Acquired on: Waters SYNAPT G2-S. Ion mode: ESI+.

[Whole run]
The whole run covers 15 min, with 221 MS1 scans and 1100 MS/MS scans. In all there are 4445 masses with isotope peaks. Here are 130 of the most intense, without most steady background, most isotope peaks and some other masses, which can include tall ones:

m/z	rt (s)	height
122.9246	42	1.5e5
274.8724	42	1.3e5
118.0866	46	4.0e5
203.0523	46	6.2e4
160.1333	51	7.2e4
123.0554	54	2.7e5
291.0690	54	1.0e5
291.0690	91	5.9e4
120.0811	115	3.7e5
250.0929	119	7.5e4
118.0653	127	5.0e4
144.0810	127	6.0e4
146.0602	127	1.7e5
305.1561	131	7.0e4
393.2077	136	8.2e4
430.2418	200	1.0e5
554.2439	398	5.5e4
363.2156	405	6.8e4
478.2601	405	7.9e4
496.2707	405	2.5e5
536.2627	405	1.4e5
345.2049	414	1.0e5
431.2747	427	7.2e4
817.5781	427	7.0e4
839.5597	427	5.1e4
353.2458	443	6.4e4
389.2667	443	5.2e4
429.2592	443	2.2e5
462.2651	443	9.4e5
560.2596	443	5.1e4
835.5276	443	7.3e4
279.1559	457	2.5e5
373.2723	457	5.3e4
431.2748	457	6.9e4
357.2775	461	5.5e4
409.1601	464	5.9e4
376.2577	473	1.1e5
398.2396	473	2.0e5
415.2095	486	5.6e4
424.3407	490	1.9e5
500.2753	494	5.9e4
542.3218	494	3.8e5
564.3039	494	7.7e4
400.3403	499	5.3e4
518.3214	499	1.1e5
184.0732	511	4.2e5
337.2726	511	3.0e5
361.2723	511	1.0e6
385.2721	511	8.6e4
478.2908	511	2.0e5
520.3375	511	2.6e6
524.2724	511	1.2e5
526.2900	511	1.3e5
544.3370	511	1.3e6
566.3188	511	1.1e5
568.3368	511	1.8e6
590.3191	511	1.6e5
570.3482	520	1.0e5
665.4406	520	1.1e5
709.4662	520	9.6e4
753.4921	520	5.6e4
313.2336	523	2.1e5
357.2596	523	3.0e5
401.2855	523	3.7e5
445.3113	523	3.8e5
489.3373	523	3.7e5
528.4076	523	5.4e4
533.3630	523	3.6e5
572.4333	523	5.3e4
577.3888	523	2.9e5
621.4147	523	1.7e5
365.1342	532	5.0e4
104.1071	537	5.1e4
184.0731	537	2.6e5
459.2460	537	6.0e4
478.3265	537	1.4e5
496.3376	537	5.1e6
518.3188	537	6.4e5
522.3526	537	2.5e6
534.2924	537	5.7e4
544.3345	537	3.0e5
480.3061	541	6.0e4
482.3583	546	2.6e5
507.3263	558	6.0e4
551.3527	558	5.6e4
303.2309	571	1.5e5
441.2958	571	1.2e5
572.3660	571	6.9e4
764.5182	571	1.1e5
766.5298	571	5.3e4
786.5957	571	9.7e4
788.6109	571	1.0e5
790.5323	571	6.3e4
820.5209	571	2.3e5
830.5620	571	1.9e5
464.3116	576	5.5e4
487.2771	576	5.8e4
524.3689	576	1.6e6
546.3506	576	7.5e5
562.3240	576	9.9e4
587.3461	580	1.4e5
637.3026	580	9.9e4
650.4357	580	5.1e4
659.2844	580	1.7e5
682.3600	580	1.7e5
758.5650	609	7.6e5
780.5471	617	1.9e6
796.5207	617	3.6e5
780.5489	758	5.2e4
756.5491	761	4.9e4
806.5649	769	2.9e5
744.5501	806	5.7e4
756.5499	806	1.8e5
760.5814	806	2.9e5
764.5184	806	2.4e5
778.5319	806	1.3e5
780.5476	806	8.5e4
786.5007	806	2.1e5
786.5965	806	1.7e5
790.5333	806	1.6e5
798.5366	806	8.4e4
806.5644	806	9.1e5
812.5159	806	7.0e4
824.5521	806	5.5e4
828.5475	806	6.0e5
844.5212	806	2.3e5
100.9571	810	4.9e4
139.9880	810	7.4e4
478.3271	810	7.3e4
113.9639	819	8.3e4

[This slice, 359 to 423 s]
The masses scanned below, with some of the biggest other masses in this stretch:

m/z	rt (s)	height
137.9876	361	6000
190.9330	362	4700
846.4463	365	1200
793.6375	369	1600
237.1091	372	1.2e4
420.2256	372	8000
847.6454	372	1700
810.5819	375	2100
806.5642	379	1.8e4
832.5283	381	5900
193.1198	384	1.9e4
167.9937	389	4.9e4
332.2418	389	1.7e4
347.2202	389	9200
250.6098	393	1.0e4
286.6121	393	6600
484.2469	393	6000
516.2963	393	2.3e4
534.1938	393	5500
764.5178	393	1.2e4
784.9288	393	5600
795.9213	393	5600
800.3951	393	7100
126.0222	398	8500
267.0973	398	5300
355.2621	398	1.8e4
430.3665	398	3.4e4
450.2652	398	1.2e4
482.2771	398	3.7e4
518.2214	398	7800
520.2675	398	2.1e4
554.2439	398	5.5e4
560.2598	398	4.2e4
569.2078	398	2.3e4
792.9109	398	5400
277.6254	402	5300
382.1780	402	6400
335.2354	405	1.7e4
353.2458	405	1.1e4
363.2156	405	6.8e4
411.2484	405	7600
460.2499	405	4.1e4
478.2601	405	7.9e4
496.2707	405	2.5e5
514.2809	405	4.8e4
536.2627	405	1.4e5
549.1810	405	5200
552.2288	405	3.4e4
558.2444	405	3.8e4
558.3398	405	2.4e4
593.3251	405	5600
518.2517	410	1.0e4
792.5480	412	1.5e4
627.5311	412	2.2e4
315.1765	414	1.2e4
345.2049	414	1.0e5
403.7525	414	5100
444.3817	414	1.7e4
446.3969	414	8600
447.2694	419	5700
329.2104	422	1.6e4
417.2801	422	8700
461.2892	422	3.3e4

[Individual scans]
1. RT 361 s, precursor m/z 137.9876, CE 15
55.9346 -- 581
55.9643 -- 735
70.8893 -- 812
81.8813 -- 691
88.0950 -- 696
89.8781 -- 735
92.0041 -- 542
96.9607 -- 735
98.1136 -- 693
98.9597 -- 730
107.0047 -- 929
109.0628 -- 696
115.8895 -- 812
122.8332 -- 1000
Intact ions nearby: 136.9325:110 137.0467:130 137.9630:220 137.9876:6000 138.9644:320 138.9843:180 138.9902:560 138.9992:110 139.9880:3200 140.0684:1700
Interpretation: Likely inorganic or metal-containing ion. A better scan would help confirm this. (p = 0.78)

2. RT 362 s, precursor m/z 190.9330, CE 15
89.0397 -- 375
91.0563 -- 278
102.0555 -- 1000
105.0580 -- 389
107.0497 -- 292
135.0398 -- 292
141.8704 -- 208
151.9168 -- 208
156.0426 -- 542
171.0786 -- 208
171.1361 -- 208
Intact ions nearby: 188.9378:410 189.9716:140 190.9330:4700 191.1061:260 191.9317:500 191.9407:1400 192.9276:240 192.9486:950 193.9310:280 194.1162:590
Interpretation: Unassigned.

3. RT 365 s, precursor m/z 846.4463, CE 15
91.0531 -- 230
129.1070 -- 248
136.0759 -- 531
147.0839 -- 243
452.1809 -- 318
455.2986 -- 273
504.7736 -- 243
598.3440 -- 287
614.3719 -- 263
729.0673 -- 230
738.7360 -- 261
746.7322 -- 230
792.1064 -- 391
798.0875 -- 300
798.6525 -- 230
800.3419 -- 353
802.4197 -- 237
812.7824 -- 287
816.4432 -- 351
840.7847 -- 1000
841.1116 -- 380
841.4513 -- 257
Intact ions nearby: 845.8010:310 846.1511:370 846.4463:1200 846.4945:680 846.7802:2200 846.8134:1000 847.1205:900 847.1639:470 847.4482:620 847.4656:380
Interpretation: Mass differences fit CH2O to 816.4432. The spectrum may be mixed.

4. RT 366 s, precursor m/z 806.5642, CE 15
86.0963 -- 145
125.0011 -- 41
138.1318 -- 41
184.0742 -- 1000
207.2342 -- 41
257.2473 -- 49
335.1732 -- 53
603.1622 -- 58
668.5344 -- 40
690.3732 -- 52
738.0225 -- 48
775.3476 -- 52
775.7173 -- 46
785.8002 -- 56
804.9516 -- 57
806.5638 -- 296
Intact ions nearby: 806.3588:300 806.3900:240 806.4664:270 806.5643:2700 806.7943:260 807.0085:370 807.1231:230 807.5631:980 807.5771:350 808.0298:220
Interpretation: Likely the lipid PC 38:6 (C46H80NO8P, [M+H]+). (p = 0.80) The spectrum may be mixed.
Peaks: 86.0963: C5H12N+; 184.0742: C5H15NO4P+; 257.2473: C16H33O2+; 806.5638: C46H81NO8P+ (precursor)

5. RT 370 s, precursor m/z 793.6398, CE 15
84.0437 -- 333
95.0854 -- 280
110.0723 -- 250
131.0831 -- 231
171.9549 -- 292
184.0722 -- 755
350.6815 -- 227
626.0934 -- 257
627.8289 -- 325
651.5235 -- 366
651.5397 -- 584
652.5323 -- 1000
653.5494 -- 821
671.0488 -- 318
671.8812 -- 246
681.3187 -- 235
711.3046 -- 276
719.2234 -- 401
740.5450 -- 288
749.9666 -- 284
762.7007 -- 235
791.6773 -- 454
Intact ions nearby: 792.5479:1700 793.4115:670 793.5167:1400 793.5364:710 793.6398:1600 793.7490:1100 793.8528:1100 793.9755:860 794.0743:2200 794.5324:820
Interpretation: No annotation. The spectrum may be mixed.

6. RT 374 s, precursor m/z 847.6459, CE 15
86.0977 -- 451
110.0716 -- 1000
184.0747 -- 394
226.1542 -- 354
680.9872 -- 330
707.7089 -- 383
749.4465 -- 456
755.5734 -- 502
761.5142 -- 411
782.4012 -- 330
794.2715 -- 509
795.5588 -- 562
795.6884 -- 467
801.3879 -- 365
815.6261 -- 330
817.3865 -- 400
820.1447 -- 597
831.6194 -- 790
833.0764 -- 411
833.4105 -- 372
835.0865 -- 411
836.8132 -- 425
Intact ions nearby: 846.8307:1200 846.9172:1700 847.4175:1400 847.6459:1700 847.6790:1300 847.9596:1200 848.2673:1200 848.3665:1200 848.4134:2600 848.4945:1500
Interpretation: Mass differences fit CH4O to 815.6261. The spectrum may be mixed.

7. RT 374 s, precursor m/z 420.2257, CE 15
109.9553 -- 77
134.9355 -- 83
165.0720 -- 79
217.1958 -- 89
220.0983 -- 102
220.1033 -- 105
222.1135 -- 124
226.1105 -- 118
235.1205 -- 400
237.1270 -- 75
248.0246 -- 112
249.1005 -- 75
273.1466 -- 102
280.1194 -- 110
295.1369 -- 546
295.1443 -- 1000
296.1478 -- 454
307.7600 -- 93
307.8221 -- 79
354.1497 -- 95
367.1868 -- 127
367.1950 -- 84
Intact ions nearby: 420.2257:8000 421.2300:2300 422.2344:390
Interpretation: Tentative composition C25H30N3O3+. A better scan would help confirm this. (p = 0.69).
Peaks: 217.1958: C16H25+; 220.0983: C12H14NO3+; 222.1135: C12H16NO3+ (C13H14N2 lost); 226.1105: C14H14N2O+•; 235.1205: C13H17NO3+•; 273.1466: C15H19N3O2+•; 295.1369: C22H17N+•; 295.1443: C18H19N2O2+ (C7H11NO lost)

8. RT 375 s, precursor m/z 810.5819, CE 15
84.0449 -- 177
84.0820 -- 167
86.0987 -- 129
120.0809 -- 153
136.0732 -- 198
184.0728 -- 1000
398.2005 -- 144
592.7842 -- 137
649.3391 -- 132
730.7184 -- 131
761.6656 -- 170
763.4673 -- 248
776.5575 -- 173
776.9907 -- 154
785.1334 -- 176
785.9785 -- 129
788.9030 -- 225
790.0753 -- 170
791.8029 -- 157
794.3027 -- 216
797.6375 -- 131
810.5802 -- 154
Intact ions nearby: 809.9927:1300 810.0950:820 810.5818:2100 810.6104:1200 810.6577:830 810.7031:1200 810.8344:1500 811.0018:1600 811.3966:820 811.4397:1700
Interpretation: Not annotated. The spectrum may be mixed.

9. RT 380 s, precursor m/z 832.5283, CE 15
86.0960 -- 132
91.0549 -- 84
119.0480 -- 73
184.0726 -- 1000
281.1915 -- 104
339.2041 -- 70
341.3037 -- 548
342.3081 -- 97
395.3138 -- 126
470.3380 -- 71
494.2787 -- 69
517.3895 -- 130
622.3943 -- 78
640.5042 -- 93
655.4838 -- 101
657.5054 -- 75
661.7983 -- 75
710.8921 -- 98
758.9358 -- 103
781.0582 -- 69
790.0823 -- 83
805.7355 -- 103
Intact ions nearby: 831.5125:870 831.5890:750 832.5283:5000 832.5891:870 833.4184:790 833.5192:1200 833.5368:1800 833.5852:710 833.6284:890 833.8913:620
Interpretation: Not annotated. The spectrum may be mixed.

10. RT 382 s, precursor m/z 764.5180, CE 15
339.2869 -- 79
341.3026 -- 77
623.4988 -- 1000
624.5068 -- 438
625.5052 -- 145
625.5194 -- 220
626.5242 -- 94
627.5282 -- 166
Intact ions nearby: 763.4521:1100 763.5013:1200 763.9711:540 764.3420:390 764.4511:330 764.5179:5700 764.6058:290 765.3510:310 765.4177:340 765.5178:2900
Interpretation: Ion formula C43H75NO8P+; adduct and structure open. (p = 0.99). Class: Glycerophospholipids.
Peaks: 625.5194: C41H69O4+ (C2H6NO4P lost)

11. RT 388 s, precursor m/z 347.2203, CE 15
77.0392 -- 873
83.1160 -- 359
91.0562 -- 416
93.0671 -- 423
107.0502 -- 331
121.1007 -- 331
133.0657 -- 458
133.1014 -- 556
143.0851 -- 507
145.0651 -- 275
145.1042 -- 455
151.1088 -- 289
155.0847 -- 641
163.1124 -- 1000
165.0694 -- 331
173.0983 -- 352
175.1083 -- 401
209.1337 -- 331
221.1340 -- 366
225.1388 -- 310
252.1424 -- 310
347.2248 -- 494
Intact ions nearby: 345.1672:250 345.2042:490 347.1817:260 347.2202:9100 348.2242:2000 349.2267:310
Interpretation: Ion formula C21H31O4+; adduct and structure open. Some main peaks are unassigned, so the spectrum may be mixed.

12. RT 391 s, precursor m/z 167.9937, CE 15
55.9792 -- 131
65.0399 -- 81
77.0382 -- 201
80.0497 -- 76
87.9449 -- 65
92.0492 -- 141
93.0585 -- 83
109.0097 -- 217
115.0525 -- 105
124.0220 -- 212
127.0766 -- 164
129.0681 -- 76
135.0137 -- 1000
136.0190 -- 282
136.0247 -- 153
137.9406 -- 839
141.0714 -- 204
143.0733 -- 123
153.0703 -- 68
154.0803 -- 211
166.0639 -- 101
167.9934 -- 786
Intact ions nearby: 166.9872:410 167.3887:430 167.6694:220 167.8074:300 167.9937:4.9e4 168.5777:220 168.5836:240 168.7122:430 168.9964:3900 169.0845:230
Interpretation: Ion formula C7H6NS2+; adduct and structure open. A better scan would help confirm this.

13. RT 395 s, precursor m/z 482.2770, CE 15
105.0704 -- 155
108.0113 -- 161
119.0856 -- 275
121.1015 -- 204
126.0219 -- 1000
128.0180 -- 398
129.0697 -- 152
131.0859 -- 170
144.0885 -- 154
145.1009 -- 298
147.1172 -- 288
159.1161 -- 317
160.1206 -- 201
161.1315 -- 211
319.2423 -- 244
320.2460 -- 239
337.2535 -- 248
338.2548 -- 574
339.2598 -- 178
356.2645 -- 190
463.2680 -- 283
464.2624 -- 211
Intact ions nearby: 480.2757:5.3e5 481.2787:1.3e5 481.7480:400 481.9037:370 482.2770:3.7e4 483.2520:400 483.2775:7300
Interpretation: Not annotated.

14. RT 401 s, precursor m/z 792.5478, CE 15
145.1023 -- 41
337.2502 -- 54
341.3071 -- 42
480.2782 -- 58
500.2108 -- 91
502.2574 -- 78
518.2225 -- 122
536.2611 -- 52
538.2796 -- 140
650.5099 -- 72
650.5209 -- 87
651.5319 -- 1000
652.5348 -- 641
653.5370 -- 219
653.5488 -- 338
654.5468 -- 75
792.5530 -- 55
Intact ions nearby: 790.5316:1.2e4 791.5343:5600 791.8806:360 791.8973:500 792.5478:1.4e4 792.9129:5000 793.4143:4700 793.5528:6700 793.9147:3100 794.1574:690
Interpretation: Fragments are those of a phosphatidylethanolamine. Mass fits PE 40:6, C45H78NO8P, as [M+H]+.
Peaks: 145.1023: C11H13+; 337.2502: C17H38O4P+; 341.3071: C21H41O3+; 502.2574: C24H41NO8P+; 653.5488: C43H73O4+ (C2H6NO4P lost); 792.5530: C45H79NO8P+ (precursor)

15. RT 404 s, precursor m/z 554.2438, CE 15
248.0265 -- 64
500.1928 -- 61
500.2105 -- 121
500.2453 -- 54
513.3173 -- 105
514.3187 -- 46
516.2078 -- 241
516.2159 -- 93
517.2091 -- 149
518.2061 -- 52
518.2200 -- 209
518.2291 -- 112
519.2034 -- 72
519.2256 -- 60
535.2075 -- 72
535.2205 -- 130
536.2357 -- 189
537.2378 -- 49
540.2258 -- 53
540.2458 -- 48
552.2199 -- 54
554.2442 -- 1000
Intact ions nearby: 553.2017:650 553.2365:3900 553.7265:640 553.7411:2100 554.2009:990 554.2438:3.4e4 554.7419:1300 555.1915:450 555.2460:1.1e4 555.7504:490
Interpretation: Mass differences fit H2O to 536.2357. Ranked ion formulas (unconfirmed): C30H34F2N3O5+, score 0.88. If right, neutral C30H33F2N3O5, [M+H]+.

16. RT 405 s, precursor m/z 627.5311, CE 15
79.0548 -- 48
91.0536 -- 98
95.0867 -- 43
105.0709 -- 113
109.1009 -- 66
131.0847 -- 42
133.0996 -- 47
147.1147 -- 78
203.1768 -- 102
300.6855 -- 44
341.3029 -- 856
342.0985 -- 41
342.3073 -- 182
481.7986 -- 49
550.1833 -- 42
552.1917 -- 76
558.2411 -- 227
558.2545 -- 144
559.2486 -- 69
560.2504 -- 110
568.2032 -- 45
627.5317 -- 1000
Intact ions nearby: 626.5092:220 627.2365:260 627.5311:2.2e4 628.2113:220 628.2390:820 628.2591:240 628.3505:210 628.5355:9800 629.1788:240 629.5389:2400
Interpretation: Unassigned.

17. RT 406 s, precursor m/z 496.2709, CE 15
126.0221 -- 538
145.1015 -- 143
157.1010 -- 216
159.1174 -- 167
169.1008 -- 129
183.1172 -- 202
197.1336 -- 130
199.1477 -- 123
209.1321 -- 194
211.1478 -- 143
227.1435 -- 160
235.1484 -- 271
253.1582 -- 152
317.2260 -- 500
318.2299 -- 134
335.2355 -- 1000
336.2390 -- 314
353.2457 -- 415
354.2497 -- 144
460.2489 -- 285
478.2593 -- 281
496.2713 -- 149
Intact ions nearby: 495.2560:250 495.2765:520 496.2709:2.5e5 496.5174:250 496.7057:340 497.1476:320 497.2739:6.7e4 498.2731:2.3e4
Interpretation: Ion formula C26H42NO6S+; adduct and structure open. (p = 1.00). Class: Steroids and steroid derivatives.
Peaks: 126.0221: C2H8NO3S+; 145.1015: C11H13+; 157.1010: C12H13+; 159.1174: C12H15+; 169.1008: C13H13+; 183.1172: C14H15+; 197.1336: C15H17+; 199.1477: C15H19+; 209.1321: C16H17+; 211.1478: C16H19+; 227.1435: C16H19O+; 235.1484: C18H19+; 253.1582: C18H21O+; 317.2260: C24H29+; 496.2713: C26H42NO6S+ (precursor)

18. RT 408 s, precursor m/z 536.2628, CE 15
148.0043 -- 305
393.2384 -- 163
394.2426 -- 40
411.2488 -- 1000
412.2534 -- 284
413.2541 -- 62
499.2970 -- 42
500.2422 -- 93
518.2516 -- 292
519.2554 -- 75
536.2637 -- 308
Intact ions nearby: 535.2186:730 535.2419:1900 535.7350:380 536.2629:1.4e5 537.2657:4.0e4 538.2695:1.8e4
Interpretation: Ion formula C26H43NNaO7S+; adduct and structure open. This ion alone may not settle the call.

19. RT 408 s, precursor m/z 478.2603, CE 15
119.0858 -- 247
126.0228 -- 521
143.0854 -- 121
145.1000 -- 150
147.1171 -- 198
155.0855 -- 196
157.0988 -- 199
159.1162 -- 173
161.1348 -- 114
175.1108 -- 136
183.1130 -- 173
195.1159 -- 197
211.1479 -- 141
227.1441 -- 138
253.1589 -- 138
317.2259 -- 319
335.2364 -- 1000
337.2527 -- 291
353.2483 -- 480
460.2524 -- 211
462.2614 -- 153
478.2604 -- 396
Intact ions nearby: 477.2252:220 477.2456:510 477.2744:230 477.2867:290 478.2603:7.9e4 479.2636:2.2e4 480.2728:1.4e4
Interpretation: Comes out with scan 17, and the two masses fit one molecule, C26H41NO6S, as [M+H]+ there and [M+H-H2O]+ here. That would make the ion C26H40NO5S+.
Peaks: 119.0858: C9H11+; 126.0228: C2H8NO3S+; 143.0854: C11H11+; 147.1171: C11H15+; 155.0855: C12H11+; 159.1162: C12H15+; 211.1479: C16H19+; 227.1441: C16H19O+; 253.1589: C18H21O+; 317.2259: C24H29+; 335.2364: C24H31O+; 337.2527: C24H33O+ (C2H7NO4S lost); 353.2483: C24H33O2+ (C2H7NO3S lost); 460.2524: C26H38NO4S+ (H2O lost); 478.2604: C26H40NO5S+ (precursor)

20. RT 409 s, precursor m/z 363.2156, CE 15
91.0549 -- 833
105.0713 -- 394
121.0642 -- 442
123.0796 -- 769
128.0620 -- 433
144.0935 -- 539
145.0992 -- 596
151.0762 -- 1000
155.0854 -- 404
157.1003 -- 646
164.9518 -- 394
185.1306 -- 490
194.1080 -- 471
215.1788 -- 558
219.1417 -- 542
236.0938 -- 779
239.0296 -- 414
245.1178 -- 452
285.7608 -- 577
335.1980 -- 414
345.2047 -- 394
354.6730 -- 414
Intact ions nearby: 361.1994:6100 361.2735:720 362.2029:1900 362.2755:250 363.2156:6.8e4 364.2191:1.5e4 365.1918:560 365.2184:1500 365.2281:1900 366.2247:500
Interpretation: Tentative composition C21H31O5+. A better scan would help confirm this.

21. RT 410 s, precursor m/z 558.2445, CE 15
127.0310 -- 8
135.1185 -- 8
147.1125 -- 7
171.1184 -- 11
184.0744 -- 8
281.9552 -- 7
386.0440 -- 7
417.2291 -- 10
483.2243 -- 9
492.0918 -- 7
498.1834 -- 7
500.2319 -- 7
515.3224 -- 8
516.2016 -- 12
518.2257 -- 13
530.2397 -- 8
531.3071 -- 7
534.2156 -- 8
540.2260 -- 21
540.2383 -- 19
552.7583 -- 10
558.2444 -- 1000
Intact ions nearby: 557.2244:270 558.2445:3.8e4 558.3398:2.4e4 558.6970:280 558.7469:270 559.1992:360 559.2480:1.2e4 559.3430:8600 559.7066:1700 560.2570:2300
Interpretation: Elutes with scan 18, and together they fit one molecule, C26H43NO7S, as [M+Na]+ there and [M+2Na-H]+ here. From this scan alone: Mass differences fit H2O to 540.2383, C3H6 to 516.2016, C2H8NO4P to 417.2291.

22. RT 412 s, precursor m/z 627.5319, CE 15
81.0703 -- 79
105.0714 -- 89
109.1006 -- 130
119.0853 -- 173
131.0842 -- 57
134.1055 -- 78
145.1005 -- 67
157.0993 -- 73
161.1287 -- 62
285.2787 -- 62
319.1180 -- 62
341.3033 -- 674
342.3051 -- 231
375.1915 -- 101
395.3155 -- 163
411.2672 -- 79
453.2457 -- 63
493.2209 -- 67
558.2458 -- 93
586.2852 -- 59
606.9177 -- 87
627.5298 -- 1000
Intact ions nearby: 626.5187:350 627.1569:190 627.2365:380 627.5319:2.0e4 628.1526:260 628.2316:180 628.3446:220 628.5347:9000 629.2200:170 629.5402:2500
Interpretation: No annotation.

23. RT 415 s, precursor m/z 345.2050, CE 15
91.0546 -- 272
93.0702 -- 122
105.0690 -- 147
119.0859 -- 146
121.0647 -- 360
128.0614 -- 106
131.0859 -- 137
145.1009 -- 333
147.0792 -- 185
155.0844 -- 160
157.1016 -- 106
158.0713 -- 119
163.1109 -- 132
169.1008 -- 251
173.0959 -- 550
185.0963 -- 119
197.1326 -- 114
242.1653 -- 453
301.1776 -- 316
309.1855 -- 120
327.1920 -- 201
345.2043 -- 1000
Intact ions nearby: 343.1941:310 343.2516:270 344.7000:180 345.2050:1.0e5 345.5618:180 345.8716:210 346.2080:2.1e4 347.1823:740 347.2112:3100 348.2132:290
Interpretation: Mass differences fit 2 H2O to 309.1855.

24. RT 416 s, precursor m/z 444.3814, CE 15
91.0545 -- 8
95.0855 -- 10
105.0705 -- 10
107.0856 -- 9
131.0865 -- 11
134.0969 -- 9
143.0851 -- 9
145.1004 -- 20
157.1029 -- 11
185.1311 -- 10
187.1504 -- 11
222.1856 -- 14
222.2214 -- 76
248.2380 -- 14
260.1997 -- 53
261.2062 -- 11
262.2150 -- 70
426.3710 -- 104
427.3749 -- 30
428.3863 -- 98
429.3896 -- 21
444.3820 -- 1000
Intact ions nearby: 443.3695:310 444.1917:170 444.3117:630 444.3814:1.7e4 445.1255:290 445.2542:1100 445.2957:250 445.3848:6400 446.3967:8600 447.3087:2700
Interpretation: Tentative composition C29H50NO2+. This spectrum alone may not be enough to confirm it.

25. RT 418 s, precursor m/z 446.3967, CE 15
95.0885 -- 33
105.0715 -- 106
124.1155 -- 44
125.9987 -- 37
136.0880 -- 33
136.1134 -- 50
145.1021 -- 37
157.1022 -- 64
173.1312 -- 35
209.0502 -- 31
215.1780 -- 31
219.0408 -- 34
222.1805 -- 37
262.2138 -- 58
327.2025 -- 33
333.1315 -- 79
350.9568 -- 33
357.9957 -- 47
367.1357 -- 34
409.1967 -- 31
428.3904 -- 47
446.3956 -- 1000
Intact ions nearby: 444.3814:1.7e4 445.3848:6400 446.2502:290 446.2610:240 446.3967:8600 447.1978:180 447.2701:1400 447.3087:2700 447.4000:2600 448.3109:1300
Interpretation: Mass differences fit H2O to 428.3904.

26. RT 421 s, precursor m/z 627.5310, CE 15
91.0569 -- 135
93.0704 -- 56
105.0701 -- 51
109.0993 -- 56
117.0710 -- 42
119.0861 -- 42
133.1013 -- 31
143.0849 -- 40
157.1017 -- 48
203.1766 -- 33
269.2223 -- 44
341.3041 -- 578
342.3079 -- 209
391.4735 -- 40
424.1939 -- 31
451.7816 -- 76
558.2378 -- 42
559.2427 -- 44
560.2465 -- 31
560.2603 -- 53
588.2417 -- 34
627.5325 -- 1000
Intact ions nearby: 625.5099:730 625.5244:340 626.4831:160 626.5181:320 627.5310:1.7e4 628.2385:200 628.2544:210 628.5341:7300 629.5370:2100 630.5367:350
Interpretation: Unknown.

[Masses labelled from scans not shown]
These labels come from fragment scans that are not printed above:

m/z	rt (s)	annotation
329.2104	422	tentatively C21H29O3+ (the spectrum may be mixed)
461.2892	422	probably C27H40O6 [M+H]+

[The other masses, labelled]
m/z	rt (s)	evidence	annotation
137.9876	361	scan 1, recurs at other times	probably an inorganic or metal-containing ion (perhaps background, or a peak's tail)
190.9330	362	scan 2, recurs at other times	unknown (perhaps background, or a peak's tail)
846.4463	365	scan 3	unknown
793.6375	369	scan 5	unknown
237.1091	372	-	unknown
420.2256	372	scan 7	tentatively C25H30N3O3+
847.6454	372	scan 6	unknown
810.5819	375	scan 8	unknown
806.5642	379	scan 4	likely PC 38:6, C46H80NO8P [M+H]+ (the spectrum may be mixed)
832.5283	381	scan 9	unknown
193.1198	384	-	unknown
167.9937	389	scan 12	probably C7H6NS2+
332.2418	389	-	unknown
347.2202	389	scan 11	probably C21H31O4+ (the spectrum may be mixed)
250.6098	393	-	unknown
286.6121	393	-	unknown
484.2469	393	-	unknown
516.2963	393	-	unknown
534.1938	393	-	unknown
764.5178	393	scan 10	C43H75NO8P+
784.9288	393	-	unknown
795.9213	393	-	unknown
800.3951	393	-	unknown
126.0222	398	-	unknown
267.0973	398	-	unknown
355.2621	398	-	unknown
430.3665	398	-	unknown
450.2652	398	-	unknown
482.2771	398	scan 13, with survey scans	probably an isotope peak of 480.2757
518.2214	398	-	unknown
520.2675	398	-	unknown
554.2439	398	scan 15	unknown
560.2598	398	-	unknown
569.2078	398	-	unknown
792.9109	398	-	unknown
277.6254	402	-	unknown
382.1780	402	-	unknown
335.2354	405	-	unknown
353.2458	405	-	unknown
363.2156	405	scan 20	tentatively C21H31O5+
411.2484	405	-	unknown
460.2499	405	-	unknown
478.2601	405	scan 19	C26H40NO5S+
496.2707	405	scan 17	C26H42NO6S+
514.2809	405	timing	probably [M+H]+ of the molecule that gives 536.2627 (C26H43NO7S)
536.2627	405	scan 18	probably C26H43NNaO7S+, which with 514.2809 and 558.2444 fits [M+Na]+ of C26H43NO7S
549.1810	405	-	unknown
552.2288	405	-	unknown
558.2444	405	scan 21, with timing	probably [M+2Na-H]+ of the molecule that gives 536.2627 (C26H43NO7S)
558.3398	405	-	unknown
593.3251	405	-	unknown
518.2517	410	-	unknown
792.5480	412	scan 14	PE 40:6, C45H78NO8P [M+H]+
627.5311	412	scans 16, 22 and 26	unknown
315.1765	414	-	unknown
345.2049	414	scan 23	unknown
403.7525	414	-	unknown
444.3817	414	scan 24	tentatively C29H50NO2+
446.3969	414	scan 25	unknown
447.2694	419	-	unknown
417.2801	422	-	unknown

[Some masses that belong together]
- At 405 s, 3 masses probably come from one molecule, C26H43NO7S: 536.2627 [M+Na]+, 514.2809 [M+H]+ and 558.2444 [M+2Na-H]+.